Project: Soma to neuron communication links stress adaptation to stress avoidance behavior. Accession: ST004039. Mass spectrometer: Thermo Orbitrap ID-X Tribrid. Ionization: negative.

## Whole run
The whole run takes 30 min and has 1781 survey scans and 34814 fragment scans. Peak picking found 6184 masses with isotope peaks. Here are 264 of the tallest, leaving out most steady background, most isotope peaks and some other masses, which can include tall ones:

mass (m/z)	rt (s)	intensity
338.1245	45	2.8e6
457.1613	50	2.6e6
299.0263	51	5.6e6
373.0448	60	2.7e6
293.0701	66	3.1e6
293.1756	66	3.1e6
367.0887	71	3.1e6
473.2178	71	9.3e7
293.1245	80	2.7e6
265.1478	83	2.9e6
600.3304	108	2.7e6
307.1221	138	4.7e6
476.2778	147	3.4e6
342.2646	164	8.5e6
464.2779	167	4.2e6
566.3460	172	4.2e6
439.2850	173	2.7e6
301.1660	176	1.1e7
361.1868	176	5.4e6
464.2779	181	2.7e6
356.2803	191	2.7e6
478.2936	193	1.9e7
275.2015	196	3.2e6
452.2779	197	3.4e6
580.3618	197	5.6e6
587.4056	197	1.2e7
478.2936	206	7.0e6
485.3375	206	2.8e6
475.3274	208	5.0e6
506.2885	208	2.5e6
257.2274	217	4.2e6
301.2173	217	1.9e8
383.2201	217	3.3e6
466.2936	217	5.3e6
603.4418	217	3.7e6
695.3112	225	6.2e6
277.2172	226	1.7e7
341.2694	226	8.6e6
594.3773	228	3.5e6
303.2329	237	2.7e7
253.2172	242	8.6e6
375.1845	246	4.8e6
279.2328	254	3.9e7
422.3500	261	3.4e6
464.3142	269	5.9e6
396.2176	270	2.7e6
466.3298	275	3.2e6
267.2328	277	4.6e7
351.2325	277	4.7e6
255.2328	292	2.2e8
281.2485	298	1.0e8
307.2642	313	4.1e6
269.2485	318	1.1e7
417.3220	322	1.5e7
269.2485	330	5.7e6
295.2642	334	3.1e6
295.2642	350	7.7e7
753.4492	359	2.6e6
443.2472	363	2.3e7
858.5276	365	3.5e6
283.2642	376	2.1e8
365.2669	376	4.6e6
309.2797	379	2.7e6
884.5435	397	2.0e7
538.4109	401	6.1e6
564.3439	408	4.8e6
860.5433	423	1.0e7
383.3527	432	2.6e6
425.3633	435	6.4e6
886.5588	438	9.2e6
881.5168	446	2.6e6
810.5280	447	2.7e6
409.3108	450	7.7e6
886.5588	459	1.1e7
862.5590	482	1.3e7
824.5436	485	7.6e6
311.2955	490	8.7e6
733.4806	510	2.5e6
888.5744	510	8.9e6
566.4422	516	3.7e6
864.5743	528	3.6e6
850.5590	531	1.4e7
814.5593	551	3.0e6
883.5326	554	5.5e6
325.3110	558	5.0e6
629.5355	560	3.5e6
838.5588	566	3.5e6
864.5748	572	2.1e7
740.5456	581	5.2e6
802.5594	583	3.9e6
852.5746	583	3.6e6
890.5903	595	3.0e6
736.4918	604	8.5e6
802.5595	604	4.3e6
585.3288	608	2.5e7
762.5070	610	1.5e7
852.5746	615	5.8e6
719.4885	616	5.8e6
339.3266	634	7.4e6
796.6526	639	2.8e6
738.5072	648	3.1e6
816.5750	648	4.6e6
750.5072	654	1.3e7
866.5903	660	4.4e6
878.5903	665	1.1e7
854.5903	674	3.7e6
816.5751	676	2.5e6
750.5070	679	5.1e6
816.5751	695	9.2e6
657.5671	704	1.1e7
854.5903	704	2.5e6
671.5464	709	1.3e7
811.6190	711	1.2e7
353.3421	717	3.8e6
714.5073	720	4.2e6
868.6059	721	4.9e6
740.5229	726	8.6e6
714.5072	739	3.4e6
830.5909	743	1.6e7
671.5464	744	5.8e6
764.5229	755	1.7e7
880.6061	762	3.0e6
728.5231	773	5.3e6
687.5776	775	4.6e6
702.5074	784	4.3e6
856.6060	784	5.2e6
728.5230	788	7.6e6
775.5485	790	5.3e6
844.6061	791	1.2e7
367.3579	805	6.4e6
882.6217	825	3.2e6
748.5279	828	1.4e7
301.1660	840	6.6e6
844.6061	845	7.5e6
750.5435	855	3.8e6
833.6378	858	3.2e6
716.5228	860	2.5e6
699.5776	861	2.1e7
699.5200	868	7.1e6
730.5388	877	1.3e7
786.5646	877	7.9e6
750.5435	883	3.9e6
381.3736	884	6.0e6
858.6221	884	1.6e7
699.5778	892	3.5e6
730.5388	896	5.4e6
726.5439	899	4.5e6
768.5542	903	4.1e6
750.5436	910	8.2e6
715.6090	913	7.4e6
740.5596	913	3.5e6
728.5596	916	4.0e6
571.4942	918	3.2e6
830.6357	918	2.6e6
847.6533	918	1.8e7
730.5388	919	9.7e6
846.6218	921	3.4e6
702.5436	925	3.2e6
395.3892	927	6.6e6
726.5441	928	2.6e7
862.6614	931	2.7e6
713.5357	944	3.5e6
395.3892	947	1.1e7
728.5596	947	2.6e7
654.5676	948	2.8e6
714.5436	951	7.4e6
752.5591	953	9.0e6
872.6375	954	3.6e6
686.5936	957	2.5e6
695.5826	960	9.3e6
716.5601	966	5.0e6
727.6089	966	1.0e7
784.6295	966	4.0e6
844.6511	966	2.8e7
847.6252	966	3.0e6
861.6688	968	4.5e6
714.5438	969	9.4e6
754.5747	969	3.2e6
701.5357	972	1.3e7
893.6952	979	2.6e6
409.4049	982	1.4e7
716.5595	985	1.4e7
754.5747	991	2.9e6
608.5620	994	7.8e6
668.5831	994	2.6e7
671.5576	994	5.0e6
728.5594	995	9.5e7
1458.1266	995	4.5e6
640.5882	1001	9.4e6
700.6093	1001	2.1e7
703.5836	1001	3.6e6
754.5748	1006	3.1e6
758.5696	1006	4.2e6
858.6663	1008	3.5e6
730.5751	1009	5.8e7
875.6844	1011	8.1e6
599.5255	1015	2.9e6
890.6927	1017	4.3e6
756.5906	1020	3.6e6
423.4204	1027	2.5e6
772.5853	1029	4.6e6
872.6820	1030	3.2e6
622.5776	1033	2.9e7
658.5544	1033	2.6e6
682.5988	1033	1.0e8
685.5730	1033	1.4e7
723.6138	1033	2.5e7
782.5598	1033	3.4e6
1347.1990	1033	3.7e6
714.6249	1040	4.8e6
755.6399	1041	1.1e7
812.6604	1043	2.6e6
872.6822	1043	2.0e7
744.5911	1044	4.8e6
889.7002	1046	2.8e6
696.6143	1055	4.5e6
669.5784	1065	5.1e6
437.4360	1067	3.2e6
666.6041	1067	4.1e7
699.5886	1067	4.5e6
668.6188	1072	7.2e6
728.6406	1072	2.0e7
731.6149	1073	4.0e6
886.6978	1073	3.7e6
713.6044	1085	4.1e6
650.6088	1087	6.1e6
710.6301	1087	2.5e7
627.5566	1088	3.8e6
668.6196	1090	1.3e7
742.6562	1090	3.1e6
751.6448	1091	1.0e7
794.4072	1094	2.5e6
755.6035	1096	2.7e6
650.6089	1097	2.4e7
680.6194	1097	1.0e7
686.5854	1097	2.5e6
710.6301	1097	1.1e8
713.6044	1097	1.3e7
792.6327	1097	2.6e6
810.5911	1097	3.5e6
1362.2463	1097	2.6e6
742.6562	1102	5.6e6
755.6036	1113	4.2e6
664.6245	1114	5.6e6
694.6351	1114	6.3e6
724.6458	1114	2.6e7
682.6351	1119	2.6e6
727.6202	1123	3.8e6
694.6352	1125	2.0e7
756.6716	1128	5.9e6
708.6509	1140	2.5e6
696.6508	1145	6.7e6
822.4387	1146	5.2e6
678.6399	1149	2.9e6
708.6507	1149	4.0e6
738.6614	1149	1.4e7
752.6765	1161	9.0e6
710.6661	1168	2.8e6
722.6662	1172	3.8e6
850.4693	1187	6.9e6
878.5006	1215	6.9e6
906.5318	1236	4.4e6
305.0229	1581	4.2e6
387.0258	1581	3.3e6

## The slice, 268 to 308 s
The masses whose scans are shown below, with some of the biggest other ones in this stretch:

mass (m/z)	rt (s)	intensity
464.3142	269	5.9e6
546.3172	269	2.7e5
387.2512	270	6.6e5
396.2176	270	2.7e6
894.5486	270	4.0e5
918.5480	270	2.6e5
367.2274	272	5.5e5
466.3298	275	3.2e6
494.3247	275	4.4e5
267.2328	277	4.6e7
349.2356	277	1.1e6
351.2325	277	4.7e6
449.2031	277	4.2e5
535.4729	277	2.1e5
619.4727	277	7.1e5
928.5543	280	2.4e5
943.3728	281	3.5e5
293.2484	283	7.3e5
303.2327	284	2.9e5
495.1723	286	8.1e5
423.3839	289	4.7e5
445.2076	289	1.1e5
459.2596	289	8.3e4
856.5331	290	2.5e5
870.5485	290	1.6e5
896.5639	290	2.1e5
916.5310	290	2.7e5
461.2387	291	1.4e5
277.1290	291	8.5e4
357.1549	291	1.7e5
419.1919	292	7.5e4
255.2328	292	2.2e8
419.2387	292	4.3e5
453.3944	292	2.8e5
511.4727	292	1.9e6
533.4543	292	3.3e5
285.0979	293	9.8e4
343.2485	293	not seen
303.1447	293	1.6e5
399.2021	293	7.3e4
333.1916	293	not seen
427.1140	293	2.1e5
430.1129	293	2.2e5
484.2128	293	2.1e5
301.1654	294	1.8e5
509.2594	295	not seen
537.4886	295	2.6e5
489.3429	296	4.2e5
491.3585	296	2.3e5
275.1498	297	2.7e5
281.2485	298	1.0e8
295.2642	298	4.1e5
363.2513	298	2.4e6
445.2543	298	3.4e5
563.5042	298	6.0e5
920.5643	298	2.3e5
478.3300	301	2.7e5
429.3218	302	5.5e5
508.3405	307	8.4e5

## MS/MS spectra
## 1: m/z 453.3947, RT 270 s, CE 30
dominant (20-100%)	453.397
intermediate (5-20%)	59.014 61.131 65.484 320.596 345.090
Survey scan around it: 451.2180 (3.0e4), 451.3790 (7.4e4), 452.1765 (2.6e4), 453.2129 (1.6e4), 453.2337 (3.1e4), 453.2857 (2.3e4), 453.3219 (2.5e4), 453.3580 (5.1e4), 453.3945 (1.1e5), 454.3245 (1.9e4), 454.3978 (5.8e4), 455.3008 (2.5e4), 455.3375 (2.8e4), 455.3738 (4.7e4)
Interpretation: Ion formula probably C28H53O4-. A better scan would help confirm this. The spectrum may be mixed.

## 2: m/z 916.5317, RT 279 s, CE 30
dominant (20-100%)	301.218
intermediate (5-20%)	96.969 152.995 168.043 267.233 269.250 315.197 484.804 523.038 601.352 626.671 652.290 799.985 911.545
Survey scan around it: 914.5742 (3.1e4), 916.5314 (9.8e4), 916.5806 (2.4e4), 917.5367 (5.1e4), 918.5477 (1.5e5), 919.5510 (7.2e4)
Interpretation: Ion formula C48H80NNaO12P-; adduct and structure open. Another ion of the same compound would help confirm this.
Peak assignments: 652.290 = C32H47NO11P-; 315.197 = C20H27O3-; 301.218 = C20H29O2-; 267.233 = C17H31O2-; 96.969 = H2O4P-

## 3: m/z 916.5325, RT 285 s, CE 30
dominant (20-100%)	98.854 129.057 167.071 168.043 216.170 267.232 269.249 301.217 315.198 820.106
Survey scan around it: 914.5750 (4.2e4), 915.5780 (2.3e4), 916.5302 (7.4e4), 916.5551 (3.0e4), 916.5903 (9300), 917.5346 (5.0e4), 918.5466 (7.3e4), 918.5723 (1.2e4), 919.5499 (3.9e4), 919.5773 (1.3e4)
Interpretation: Ion formula probably C48H80NNaO12P-. Another ion of the same compound would help confirm this.
Peak assignments: 301.217 = C20H29O2-; 269.249 = C17H33O2-; 267.232 = C17H31O2-; 167.071 = C9H11O3-

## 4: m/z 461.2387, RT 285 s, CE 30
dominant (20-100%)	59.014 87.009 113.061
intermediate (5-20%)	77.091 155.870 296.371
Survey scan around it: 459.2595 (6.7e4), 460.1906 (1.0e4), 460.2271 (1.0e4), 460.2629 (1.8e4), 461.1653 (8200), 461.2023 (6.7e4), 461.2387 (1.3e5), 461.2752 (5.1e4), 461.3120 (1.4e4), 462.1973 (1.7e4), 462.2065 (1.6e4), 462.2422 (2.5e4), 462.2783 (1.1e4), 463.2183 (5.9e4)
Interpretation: Ion formula probably C22H37O10-. The spectrum may be mixed.
Peak assignments: 113.061 = C6H9O2-; 87.009 = C3H3O3-; 59.014 = C2H3O2-

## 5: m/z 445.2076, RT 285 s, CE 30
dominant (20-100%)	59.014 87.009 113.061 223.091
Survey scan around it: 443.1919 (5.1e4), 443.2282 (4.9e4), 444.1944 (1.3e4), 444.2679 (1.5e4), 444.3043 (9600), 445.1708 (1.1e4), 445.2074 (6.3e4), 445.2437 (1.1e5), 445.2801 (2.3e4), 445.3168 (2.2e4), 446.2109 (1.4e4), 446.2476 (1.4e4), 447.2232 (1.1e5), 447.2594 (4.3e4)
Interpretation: Ion formula probably C21H33O10-. The spectrum may be mixed.
Peak assignments: 113.061 = C6H9O2-; 87.009 = C3H3O3-; 59.014 = C2H3O2-

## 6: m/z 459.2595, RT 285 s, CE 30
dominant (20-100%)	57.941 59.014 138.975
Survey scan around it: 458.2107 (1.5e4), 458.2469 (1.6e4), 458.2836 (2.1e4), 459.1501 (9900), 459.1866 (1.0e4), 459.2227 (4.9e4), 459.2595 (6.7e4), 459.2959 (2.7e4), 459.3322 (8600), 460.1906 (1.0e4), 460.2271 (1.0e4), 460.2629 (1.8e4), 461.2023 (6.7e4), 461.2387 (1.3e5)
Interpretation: Ion formula probably C23H39O9-. A better scan would help confirm this. The spectrum may be mixed.
Peak assignments: 59.014 = C2H3O2-

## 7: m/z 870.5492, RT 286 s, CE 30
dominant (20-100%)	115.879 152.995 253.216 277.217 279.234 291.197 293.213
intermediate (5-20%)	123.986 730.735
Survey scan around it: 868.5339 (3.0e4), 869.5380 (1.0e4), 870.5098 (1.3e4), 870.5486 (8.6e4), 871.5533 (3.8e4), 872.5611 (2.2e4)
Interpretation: Ion formula probably C46H81NO12P-. A better scan would help confirm this.
Peak assignments: 293.213 = C18H29O3-; 291.197 = C18H27O3-; 277.217 = C18H29O2-; 253.216 = C16H29O2-; 152.995 = C3H6O5P-

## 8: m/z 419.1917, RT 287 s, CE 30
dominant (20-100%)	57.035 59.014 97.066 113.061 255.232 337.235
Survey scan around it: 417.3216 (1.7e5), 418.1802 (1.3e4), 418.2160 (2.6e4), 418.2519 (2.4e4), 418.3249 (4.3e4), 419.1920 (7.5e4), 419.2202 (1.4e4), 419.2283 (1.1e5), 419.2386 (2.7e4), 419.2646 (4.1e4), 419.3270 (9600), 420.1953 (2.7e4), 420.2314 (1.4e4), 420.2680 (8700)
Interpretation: Ion formula C19H31O10-; adduct and structure open. A better scan would help confirm this. The spectrum may be mixed.
Peak assignments: 113.061 = C6H9O2-; 97.066 = C6H9O-; 59.014 = C2H3O2-; 57.035 = C3H5O-

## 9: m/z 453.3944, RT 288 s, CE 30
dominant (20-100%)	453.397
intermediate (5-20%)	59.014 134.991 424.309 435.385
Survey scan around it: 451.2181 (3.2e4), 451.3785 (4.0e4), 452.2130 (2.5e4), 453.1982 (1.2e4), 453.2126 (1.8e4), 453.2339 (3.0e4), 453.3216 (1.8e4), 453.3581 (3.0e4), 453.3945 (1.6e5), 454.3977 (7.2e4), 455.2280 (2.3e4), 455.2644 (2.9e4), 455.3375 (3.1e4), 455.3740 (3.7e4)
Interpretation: Ion formula C28H53O4-; adduct and structure open.
Peak assignments: 453.397 = precursor; 435.385 = C28H51O3- (loss of H2O); 59.014 = C2H3O2-

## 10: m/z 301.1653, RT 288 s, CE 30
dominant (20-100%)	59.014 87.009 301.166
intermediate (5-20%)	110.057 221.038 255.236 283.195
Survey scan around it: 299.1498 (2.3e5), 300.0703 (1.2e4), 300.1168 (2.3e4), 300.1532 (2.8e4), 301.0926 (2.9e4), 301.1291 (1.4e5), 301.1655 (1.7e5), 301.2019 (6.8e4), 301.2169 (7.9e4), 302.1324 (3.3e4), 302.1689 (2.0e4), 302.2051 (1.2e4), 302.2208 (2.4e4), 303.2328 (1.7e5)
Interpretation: Ion formula C15H25O6-; adduct and structure open.
Peak assignments: 301.166 = precursor; 87.009 = C3H3O3-; 59.014 = C2H3O2-

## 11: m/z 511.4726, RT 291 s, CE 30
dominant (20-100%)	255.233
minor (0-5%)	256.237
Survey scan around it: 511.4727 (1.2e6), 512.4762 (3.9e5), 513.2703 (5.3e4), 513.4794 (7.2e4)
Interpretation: Ion formula C32H63O4-; adduct and structure open.
Peak assignments: 255.233 = C16H31O2-

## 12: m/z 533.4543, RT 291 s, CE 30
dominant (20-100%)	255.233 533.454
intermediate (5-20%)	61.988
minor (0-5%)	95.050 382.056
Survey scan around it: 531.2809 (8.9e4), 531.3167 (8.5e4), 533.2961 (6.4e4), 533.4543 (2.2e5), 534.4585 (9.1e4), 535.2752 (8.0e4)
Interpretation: Ion formula C32H62NaO4-; adduct and structure open. Another ion of the same compound would help confirm this.
Peak assignments: 533.454 = precursor; 255.233 = C16H31O2-; 95.050 = C6H7O-

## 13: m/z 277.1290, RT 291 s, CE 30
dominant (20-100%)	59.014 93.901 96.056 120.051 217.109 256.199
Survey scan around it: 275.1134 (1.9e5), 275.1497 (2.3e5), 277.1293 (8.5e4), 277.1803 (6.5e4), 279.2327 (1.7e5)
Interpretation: Ion formula C12H21O7-; adduct and structure open.
Peak assignments: 217.109 = C10H17O5- (loss of C2H4O2); 59.014 = C2H3O2-

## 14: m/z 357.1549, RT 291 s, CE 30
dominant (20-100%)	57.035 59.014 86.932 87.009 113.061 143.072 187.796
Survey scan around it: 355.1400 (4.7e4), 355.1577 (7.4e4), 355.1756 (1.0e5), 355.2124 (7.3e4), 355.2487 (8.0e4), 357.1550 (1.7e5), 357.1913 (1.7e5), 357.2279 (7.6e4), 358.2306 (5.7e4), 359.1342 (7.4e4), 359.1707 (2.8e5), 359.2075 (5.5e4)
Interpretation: Ion formula C17H25O8-; adduct and structure open.
Peak assignments: 143.072 = C7H11O3-; 113.061 = C6H9O2-; 87.009 = C3H3O3-; 59.014 = C2H3O2-; 57.035 = C3H5O-

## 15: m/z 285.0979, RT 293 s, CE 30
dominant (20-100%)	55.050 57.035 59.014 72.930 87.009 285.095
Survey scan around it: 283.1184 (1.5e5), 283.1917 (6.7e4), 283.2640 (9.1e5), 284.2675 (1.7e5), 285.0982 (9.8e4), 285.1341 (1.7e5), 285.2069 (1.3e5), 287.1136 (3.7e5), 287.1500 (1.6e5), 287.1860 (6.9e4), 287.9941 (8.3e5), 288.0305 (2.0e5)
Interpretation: Ion formula C13H17O7-; adduct and structure open.
Peak assignments: 285.095 = precursor; 87.009 = C3H3O3-; 59.014 = C2H3O2-; 57.035 = C3H5O-

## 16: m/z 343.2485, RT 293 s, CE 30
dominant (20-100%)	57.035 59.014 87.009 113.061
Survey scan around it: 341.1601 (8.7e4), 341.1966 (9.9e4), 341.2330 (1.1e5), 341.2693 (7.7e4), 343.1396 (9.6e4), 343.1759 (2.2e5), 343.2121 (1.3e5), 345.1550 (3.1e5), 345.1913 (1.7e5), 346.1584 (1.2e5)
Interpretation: Ion formula C19H35O5-; adduct and structure open.
Peak assignments: 113.061 = C6H9O2-; 87.009 = C3H3O3-; 59.014 = C2H3O2-; 57.035 = C3H5O-

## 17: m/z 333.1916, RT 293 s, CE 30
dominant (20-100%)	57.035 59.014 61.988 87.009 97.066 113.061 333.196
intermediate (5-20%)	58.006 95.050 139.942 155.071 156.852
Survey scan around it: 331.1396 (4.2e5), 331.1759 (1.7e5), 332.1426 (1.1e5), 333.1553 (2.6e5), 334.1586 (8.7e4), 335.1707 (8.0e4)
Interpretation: Ion formula C16H29O7-; adduct and structure open. Another ion of the same compound would help confirm this.
Peak assignments: 155.071 = C8H11O3-; 113.061 = C6H9O2-; 97.066 = C6H9O-; 95.050 = C6H7O-; 87.009 = C3H3O3-; 59.014 = C2H3O2-; 57.035 = C3H5O-

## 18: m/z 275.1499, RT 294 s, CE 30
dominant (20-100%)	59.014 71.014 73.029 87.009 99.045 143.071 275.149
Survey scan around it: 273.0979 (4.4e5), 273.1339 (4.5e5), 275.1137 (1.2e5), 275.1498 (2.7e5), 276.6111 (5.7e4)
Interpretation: Ion formula C13H23O6-; adduct and structure open.
Peak assignments: 275.149 = precursor; 143.071 = C7H11O3-; 99.045 = C5H7O2-; 87.009 = C3H3O3-; 73.029 = C3H5O2-; 71.014 = C3H3O2-; 59.014 = C2H3O2-

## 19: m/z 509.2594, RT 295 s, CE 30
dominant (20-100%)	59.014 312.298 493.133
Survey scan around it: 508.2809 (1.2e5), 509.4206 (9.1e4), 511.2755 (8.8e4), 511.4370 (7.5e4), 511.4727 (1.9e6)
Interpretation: Ion formula probably C23H41O12-. Another ion of the same compound would help confirm this.

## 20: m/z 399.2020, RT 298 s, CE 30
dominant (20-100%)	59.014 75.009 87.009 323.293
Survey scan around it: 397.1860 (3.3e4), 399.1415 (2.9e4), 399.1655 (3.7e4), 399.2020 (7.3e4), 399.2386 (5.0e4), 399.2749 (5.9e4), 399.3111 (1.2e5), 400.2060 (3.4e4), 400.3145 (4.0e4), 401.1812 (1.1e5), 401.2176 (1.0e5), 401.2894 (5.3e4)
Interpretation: Ion formula C20H31O8-; adduct and structure open.
Peak assignments: 87.009 = C3H3O3-; 75.009 = C2H3O3-; 59.014 = C2H3O2-

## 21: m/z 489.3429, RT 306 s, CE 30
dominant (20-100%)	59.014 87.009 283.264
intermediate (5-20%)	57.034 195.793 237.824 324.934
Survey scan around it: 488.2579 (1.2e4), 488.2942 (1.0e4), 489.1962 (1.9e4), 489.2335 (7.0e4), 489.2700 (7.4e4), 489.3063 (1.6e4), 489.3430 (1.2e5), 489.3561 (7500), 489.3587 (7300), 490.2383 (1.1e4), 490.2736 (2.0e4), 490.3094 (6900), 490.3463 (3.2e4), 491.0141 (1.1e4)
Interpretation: Ion formula probably C26H49O8-. Another ion of the same compound would help confirm this. The spectrum may be mixed.
Peak assignments: 283.264 = C18H35O2-; 87.009 = C3H3O3-; 59.014 = C2H3O2-; 57.034 = C3H5O-

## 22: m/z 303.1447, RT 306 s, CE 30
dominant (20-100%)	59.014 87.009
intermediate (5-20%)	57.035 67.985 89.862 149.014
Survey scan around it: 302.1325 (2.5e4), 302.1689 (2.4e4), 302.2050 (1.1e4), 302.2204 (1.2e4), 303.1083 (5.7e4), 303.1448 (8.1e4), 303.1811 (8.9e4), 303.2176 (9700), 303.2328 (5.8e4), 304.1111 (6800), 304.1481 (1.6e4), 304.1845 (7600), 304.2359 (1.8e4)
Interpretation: Ion formula probably C14H23O7-. The spectrum may be mixed.
Peak assignments: 87.009 = C3H3O3-; 59.014 = C2H3O2-; 57.035 = C3H5O-

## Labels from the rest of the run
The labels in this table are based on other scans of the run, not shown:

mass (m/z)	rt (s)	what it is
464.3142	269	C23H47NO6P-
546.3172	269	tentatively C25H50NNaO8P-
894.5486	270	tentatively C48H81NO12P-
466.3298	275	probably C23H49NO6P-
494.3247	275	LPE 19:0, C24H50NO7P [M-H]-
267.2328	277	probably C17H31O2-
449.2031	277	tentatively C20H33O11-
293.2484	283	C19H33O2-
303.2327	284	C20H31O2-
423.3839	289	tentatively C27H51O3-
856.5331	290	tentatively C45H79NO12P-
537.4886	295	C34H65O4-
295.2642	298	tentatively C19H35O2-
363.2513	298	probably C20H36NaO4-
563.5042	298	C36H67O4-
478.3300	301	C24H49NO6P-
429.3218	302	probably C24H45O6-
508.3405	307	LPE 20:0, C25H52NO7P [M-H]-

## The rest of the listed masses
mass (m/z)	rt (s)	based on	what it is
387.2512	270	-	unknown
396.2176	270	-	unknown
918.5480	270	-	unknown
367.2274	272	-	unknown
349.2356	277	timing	probably [M-H+CH3COONa]- of the molecule that gives 267.2328 (C17H32O2)
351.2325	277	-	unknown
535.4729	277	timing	probably [2M-H]- of the molecule that gives 267.2328 (C17H32O2)
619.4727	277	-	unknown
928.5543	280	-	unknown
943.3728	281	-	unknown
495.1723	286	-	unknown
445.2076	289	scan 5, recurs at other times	tentatively C21H33O10- (the spectrum may be mixed) (perhaps background, or a peak's tail)
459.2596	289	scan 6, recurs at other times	tentatively C23H39O9- (the spectrum may be mixed) (perhaps background, or a peak's tail)
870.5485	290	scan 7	tentatively C46H81NO12P-
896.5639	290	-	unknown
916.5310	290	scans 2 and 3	probably C48H80NNaO12P-
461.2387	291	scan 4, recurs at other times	tentatively C22H37O10- (the spectrum may be mixed) (perhaps background, or a peak's tail)
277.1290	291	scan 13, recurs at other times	C12H21O7- (perhaps background, or a peak's tail)
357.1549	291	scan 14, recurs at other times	C17H25O8- (perhaps background, or a peak's tail)
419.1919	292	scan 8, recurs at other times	probably C19H31O10- (the spectrum may be mixed) (perhaps background, or a peak's tail)
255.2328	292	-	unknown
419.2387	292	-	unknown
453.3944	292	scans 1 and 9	tentatively C28H53O4- (the spectrum may be mixed)
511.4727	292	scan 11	C32H63O4-
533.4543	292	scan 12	probably C32H62NaO4-
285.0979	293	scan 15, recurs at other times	C13H17O7- (perhaps background, or a peak's tail)
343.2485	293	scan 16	C19H35O5- (not in the survey scan, so doubtful)
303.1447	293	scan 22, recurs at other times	tentatively C14H23O7- (the spectrum may be mixed) (perhaps background, or a peak's tail)
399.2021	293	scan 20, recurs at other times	C20H31O8- (perhaps background, or a peak's tail)
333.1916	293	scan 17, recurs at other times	probably C16H29O7- (not in the survey scan, so doubtful) (perhaps background, or a peak's tail)
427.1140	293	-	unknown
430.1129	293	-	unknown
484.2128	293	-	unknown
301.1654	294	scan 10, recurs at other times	C15H25O6- (perhaps background, or a peak's tail)
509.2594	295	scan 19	tentatively C23H41O12- (not in the survey scan, so doubtful)
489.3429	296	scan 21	tentatively C26H49O8- (the spectrum may be mixed)
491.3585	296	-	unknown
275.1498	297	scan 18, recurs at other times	C13H23O6- (perhaps background, or a peak's tail)
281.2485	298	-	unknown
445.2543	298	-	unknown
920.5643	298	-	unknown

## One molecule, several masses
- At 277 s, 3 masses probably come from one molecule, C17H32O2: 267.2328 [M-H]-, 349.2356 [M-H+CH3COONa]- and 535.4729 [2M-H]-.